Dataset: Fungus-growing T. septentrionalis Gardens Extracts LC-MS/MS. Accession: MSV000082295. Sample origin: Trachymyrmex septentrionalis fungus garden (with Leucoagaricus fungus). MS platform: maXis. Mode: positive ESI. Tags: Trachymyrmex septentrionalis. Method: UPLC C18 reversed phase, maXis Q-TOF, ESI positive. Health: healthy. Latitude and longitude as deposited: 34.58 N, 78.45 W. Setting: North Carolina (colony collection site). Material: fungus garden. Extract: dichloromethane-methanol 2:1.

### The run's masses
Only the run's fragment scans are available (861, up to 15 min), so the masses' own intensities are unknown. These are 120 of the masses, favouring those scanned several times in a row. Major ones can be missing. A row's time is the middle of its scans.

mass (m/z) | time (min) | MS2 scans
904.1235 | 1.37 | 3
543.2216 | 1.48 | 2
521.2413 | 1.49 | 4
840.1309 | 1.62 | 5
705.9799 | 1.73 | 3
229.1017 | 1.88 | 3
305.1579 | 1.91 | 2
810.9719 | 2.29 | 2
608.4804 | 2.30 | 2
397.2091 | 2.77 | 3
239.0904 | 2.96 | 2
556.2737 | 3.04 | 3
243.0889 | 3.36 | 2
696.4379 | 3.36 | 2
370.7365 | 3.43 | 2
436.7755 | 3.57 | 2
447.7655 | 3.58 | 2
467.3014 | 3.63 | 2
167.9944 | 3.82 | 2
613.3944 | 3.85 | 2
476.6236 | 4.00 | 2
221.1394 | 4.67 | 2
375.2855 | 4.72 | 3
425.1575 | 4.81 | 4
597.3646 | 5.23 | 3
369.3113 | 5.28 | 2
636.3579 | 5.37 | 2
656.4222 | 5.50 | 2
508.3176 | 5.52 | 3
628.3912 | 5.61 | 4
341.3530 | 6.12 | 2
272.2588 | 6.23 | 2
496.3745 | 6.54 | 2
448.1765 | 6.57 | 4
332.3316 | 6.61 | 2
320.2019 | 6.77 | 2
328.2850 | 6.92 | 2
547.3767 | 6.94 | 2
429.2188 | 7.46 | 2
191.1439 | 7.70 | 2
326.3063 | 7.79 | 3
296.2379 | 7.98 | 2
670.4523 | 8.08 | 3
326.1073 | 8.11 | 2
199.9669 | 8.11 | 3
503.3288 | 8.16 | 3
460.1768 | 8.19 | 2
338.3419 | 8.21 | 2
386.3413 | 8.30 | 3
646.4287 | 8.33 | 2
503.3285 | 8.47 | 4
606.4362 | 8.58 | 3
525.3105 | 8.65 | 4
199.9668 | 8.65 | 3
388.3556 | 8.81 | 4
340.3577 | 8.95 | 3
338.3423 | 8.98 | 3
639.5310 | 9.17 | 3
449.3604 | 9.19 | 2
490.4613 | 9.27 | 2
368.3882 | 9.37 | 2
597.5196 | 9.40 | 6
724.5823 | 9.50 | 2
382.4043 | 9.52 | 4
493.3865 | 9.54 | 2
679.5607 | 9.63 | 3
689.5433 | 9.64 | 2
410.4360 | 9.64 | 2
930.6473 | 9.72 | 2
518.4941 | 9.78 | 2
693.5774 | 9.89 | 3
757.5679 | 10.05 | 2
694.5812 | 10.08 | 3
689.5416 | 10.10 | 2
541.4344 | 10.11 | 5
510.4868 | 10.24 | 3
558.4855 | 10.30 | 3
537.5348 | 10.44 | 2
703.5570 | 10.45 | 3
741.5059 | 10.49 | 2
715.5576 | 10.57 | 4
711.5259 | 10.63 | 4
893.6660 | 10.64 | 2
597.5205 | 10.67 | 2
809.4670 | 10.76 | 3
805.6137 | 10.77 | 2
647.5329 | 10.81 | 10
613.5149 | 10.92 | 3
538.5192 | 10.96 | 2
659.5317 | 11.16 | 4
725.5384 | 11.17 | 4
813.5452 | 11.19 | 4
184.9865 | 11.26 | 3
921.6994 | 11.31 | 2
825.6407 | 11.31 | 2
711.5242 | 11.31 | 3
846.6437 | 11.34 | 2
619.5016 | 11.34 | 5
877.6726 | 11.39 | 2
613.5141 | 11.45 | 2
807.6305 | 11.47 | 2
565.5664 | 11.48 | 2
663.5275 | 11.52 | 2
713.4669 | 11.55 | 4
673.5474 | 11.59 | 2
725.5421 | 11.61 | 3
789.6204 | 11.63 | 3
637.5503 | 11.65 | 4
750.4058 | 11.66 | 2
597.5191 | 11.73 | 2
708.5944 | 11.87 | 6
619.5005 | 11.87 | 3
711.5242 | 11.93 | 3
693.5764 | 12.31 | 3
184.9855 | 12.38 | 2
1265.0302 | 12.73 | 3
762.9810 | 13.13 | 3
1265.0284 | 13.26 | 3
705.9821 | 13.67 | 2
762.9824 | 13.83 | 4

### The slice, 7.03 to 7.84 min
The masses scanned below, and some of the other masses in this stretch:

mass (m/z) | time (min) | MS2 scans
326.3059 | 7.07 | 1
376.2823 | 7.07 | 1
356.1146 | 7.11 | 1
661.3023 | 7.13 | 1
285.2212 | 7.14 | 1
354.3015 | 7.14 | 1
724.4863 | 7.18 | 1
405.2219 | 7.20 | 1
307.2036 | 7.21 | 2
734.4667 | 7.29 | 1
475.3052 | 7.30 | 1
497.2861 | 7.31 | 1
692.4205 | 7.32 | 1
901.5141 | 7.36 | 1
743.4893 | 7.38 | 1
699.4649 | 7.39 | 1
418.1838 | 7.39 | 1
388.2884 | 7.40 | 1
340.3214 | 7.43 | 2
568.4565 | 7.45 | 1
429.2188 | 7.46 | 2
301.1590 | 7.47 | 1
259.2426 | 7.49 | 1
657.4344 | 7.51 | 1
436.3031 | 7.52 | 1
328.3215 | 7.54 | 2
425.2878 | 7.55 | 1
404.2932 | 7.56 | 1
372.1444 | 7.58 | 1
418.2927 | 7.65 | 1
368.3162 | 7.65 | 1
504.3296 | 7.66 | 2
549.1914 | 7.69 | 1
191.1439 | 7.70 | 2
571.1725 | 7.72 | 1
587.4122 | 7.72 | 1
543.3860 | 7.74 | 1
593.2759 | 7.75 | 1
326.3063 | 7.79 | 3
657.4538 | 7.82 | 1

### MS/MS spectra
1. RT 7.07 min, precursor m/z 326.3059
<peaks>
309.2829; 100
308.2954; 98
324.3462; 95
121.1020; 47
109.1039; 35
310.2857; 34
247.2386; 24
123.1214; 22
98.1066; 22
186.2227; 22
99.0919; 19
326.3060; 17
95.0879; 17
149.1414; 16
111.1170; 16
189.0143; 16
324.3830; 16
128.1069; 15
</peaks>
Ion formula C20H40NO2+; adduct and structure open.

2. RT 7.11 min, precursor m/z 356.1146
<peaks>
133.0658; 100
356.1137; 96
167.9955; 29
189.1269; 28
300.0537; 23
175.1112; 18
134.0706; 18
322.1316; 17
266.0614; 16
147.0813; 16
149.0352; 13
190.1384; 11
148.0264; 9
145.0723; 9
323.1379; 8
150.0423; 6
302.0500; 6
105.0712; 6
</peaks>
Best ion formula, uncertain: C20H22NOS2+. Estimated probability 0.53.
Peak formulas, by exact mass: 356.1137 C20H22NOS2+ (precursor); 300.0537 C16H14NOS2+ (loss of C4H8); 189.1269 C13H17O+; 175.1112 C12H15O+; 147.0813 C10H11O+; 133.0658 C9H9O+; 105.0712 C8H9+

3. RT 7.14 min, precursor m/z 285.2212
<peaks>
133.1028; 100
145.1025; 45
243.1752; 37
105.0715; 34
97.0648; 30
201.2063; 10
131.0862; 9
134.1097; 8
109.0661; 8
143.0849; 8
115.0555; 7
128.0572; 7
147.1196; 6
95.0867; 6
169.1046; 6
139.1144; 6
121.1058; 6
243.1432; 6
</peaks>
Best ion formula, uncertain: C20H29O+. Some main peaks are unassigned, so the spectrum may be mixed.

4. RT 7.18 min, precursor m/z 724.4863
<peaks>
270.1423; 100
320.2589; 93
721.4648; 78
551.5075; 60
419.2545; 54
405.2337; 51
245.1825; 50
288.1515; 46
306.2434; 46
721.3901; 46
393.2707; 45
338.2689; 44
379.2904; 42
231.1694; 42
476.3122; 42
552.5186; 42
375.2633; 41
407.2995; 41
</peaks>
Unassigned.

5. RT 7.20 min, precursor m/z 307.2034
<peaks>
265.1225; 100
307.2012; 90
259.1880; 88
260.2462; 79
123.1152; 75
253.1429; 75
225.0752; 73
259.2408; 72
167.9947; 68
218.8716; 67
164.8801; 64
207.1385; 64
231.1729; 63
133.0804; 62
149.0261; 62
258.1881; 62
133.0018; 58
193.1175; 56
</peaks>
Best ion formula, uncertain: C20H28NaO+. This ion alone may not settle the call. Some main peaks are unassigned, so the spectrum may be mixed.

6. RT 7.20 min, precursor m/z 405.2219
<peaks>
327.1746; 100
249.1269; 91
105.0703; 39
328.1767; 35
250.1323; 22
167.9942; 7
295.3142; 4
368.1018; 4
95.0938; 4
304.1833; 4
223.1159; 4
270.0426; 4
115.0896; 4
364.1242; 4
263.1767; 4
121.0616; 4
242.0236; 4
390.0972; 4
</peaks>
Precursor loses C6H6 to 327.1746. Low-mass fragments fit 105.0703 C8H9+.

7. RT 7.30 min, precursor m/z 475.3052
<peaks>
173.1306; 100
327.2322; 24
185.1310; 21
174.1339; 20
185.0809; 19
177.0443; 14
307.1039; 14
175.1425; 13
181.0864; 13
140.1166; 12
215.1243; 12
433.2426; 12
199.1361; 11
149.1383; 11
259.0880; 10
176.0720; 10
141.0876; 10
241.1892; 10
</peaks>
Best ion formula, uncertain: C28H43O6+. This scan alone may not settle the call. Some main peaks are unassigned, so the spectrum may be mixed.

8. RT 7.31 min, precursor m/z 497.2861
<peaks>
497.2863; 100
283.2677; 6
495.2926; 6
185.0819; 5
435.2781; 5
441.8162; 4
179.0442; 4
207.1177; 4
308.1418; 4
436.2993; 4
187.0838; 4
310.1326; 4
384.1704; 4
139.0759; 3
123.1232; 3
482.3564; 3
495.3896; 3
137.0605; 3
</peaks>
Best ion formula, uncertain: C28H42NaO6+. This ion alone may not settle the call.

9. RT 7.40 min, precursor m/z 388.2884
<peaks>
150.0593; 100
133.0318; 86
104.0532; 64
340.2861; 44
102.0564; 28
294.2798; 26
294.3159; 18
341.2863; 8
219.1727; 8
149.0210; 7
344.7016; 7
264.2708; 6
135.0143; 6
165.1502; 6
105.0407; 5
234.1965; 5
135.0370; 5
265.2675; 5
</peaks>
[M+H]+ of C21H41NO3S. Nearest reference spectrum Met-C16:0, CCCCCCCCCCCCCCCC(=O)NC(CCSC)C(=O)O; the fit is partial, so an isomer is as likely. Chain, branch and double-bond positions are not determined.
Peak formulas, by exact mass: 340.2861 C20H38NO3+ (loss of CH4S); 294.2798 C19H36NO+ (loss of C2H6O2S); 264.2708 C18H34N+; 150.0593 C5H12NO2S+; 133.0318 C5H9O2S+; 104.0532 C4H10NS+

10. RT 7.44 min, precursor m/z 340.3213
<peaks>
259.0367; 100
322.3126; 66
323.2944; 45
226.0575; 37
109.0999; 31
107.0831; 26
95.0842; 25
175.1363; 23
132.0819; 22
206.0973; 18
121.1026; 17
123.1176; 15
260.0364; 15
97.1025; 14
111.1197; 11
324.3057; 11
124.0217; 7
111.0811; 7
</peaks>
Ion formula C21H42NO2+; adduct and structure open.

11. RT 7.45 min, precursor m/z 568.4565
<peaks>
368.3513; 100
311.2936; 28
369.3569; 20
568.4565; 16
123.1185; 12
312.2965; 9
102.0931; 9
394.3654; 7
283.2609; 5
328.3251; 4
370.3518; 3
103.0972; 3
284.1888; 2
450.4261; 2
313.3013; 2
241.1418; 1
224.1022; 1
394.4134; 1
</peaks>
Likely formula C33H61NO6 ([M+H]+, ion C33H62NO6+). This scan alone may not settle the call. Estimated probability 0.82.
Peak formulas, by exact mass: 568.4565 C33H62NO6+ (precursor); 394.3654 C25H48NO2+; 368.3513 C23H46NO2+; 311.2936 C20H39O2+
Chance of each structure for C33H61NO6 [M+H]+: 0.18 CCCCCCCCCCCCCCCCCC(=O)OCCN1C(C)(C)CC(OC(=O)CCC(=O)O)CC1(C)C (in silico); 0.82 something else

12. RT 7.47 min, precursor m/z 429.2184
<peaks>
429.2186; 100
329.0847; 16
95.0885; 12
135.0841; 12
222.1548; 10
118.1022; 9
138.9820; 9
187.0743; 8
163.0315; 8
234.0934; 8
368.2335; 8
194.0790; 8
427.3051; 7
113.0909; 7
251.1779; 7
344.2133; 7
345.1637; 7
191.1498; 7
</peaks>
Best ion formula, uncertain: C30H30NaO+. This ion alone may not settle the call.

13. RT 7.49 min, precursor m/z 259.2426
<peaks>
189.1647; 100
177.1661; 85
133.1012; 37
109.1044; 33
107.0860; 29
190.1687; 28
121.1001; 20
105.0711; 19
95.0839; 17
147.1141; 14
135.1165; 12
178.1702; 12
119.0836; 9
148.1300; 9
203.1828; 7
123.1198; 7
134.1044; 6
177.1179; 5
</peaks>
Best ion formula, uncertain: C19H31+. This scan alone may not settle the call. Estimated probability 0.84.
Peak formulas, by exact mass: 189.1647 C14H21+ (loss of C5H10); 135.1165 C10H15+; 133.1012 C10H13+; 121.1001 C9H13+; 107.0860 C8H11+; 105.0711 C8H9+

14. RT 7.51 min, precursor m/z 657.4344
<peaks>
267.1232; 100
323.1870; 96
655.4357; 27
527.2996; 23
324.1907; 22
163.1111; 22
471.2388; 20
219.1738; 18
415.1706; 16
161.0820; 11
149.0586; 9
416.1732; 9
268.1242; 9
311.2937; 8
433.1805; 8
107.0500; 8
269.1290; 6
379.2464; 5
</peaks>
[M+H]+ of C39H60O8; best candidate, uncertain: CC(C)(C)c1cc(CCC(=O)OCC(CO)(CO)COC(=O)CCc2cc(C(C)(C)C)c(O)c(C(C)(C)C)c2)cc(C(C)(C)C)c1O. Estimated probability 0.62. Class: Benzene and substituted derivatives.
Peak formulas, by exact mass: 527.2996 C31H43O7+; 471.2388 C27H35O7+; 379.2464 C22H35O5+; 323.1870 C18H27O5+; 311.2937 C20H39O2+; 267.1232 C14H19O5+; 219.1738 C15H23O+; 163.1111 C11H15O+; 161.0820 C7H13O4+; 149.0586 C9H9O2+; 107.0500 C7H7O+
Chance of each structure for C39H60O8 [M+H]+: 0.62 CC(C)(C)c1cc(CCC(=O)OCC(CO)(CO)COC(=O)CCc2cc(C(C)(C)C)c(O)c(C(C)(C)C)c2)cc(C(C)(C)C)c1O; 0.07 CC(C)(C)c1cc(CCC(=O)OCC(C)(COC(=O)CCc2cc(C(C)(C)C)c(O)c(C(C)(C)C)c2)C(O)O)cc(C(C)(C)C)c1O; 0.31 something else

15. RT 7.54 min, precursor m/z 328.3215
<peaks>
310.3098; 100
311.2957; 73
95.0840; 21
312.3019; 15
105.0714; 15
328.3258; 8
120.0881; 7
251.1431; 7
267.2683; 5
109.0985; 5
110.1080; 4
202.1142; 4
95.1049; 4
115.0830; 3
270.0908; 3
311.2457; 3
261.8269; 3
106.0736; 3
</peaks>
[M+H]+ of C20H41NO2; probably NAE 18:0, CCCCCCCCCCCCCCCCCC(=O)NCCO or a near isomer. Estimated probability 0.89.
Peak formulas, by exact mass: 311.2957 C20H39O2+ (loss of NH3); 310.3098 C20H40NO+ (loss of H2O); 267.2683 C18H35O+ (loss of C2H7NO)
Chance of each structure for C20H41NO2 [M+H]+: 0.34 NAE 18:0, CCCCCCCCCCCCCCCCCC(=O)NCCO; 0.66 something else

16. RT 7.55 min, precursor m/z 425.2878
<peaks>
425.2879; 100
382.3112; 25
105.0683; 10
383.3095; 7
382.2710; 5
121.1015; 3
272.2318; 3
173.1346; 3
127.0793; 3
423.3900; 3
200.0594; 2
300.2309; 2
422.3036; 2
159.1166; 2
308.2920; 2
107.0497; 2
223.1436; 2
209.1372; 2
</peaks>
Low-mass fragments fit 159.1166 C12H15+, 121.1015 C9H13+.

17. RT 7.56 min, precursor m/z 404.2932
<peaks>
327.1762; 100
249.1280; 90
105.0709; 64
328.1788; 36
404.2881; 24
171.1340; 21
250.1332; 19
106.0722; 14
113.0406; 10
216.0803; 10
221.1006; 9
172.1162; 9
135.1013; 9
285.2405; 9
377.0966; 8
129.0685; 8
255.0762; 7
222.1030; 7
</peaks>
Ion formula C26H39NNaO+; adduct and structure open. This ion alone may not settle the call. Some main peaks are unassigned, so the spectrum may be mixed.

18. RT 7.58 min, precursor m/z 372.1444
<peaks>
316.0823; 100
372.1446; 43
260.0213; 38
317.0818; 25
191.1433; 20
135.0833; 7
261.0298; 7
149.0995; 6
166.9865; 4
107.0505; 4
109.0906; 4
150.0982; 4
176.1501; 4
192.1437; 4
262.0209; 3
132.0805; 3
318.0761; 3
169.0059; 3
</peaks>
Likely formula C21H25NOS2 ([M+H]+, ion C21H26NOS2+). Estimated probability 0.89.
Peak formulas, by exact mass: 372.1446 C21H26NOS2+ (precursor); 316.0823 C17H18NOS2+ (loss of C4H8); 260.0213 C13H10NOS2+; 191.1433 C13H19O+; 149.0995 C7H17OS+; 135.0833 C6H15OS+
Chance of each structure for C21H25NOS2 [M+H]+: 0.19 CC(C)(C)c1cc(Sc2nc3ccccc3s2)cc(C(C)(C)C)c1O (in silico); 0.04 CC(C)(C)c1cc(Sc2nc3ccccc3s2)c(O)c(C(C)(C)C)c1 (in silico); 0.77 something else

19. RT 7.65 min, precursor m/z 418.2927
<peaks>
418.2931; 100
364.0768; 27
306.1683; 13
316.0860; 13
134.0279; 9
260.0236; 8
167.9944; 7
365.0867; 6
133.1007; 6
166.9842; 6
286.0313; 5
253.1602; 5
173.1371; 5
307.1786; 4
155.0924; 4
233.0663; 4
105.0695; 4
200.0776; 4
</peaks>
Best ion formula, uncertain: C25H40NO4+. This scan alone may not settle the call.

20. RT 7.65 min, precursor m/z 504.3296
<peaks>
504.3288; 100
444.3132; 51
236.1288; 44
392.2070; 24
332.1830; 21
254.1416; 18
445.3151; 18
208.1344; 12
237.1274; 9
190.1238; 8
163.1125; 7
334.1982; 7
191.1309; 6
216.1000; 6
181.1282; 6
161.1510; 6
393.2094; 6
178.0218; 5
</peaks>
Best ion formula, uncertain: C27H47NNaO6+. Estimated probability 0.61.
Peak formulas, by exact mass: 504.3288 C27H47NNaO6+ (precursor); 444.3132 C27H42NO4+; 392.2070 C19H31NNaO6+; 334.1982 C17H29NNaO4+; 332.1830 C17H27NNaO4+; 237.1274 C17H17O+; 236.1288 C13H18NO3+; 216.1000 C11H15NNaO2+; 208.1344 C12H18NO2+; 191.1309 C12H17NO+•; 190.1238 C12H16NO+; 163.1125 C11H15O+

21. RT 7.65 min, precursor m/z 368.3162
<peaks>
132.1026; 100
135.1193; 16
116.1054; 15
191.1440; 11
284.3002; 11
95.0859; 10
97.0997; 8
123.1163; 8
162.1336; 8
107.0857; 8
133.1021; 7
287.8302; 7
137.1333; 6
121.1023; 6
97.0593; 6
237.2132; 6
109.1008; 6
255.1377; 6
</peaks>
Likely formula C22H41NO3 ([M+H]+, ion C22H42NO3+). Estimated probability 0.92. Class: Carboxylic acids and derivatives.
Peak formulas, by exact mass: 191.1440 C13H19O+; 137.1333 C10H17+; 133.1021 C10H13+; 132.1026 C6H14NO2+; 123.1163 C9H15+; 121.1023 C9H13+; 109.1008 C8H13+; 107.0857 C8H11+; 95.0859 C7H11+

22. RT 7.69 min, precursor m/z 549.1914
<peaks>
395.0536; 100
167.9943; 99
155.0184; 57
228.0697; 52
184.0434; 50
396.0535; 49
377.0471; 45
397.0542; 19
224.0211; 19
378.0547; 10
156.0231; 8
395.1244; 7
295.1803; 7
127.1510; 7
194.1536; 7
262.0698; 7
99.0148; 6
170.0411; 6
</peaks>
Likely formula C27H36N2O4S3 ([M+H]+, ion C27H37N2O4S3+). Estimated probability 0.77.
Peak formulas, by exact mass: 396.0535 C18H20O4S3+•; 395.1244 C22H23N2OS2+; 395.0536 C17H19N2O3S3+; 377.0471 C17H17N2O2S3+; 295.1803 C19H23N2O+; 262.0698 C17H12NS+; 228.0697 C10H14NO3S+; 224.0211 C10H10NOS2+; 194.1536 C12H20NO+; 184.0434 C8H10NO2S+; 167.9943 C7H6NS2+; 155.0184 C4H11O2S2+

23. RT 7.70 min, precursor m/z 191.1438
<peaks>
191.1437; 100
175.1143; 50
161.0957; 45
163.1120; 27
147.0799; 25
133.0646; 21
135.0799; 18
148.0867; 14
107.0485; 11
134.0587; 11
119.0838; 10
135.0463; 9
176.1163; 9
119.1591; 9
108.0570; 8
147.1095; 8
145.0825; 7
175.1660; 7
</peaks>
Best ion formula, uncertain: C13H19O+.

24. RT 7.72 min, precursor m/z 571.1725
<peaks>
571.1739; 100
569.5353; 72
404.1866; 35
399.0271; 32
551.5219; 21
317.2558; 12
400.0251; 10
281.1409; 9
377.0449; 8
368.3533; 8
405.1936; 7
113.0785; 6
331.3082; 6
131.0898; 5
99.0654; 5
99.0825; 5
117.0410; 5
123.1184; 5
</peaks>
Comes out with scan 22, and together they fit one molecule, C27H36N2O4S3, as [M+H]+ there and [M+Na]+ here. That would make the ion C27H36N2NaO4S3+.

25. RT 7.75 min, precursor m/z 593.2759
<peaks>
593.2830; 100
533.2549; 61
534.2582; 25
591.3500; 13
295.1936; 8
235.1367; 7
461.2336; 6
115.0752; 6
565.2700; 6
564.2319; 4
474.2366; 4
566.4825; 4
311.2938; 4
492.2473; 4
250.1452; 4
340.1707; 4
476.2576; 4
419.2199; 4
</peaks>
Precursor loses C2H4O2 to 533.2549, C5H8O4 to 461.2336.

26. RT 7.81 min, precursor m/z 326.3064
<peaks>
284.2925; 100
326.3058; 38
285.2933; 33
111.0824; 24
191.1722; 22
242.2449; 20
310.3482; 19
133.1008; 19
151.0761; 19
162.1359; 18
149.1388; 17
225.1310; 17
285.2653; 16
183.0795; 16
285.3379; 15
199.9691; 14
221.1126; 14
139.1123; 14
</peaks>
Best ion formula, uncertain: C20H40NO2+. Some main peaks are unassigned, so the spectrum may be mixed.

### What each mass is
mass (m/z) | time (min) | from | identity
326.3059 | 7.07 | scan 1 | probably C20H40NO2+
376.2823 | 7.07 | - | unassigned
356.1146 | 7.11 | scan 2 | tentatively C20H22NOS2+
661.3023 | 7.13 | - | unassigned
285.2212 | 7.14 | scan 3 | tentatively C20H29O+ (the spectrum may be mixed)
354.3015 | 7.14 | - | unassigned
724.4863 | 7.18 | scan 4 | unassigned
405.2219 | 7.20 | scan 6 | unassigned
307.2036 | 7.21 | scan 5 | tentatively C20H28NaO+ (the spectrum may be mixed)
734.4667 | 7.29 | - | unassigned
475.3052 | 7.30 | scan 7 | tentatively C28H43O6+ (the spectrum may be mixed)
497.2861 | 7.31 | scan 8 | tentatively C28H42NaO6+
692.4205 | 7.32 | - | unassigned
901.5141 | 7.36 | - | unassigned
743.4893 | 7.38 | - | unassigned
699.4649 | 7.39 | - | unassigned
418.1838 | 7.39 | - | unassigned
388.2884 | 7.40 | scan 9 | tentatively Met-C16:0 or an isomer, C21H41NO3S [M+H]+
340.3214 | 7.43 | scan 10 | probably C21H42NO2+
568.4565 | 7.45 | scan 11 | probably C33H61NO6 [M+H]+
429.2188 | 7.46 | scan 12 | tentatively C30H30NaO+
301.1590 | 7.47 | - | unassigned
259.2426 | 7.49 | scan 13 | tentatively C19H31+
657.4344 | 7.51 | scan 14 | tentatively CC(C)(C)c1cc(CCC(=O)OCC(CO)(CO)COC(=O)CCc2cc(C(C)(C)C)c(O)c(C(C)(C)C)c2)cc(C(C)(C)C)c1O, C39H60O8 [M+H]+, usually a lab contaminant
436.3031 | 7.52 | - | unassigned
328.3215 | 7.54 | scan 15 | likely NAE 18:0 or an isomer, C20H41NO2 [M+H]+
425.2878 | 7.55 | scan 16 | unassigned
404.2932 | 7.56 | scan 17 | probably C26H39NNaO+ (the spectrum may be mixed)
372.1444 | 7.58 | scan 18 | probably C21H25NOS2 [M+H]+
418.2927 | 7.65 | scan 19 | tentatively C25H40NO4+
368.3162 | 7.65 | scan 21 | probably C22H41NO3 [M+H]+
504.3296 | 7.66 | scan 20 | tentatively C27H47NNaO6+
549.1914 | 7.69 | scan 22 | probably C27H36N2O4S3 [M+H]+
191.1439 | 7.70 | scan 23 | tentatively C13H19O+
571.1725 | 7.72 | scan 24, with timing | probably [M+Na]+ of the molecule that gives 549.1914 (C27H36N2O4S3)
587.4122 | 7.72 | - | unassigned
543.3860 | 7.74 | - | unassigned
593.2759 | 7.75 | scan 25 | unassigned
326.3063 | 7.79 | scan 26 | tentatively C20H40NO2+ (the spectrum may be mixed)
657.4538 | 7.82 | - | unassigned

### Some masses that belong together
- At 7.69 min, 2 masses probably come from one molecule, C27H36N2O4S3: 549.1914 [M+H]+ and 571.1725 [M+Na]+.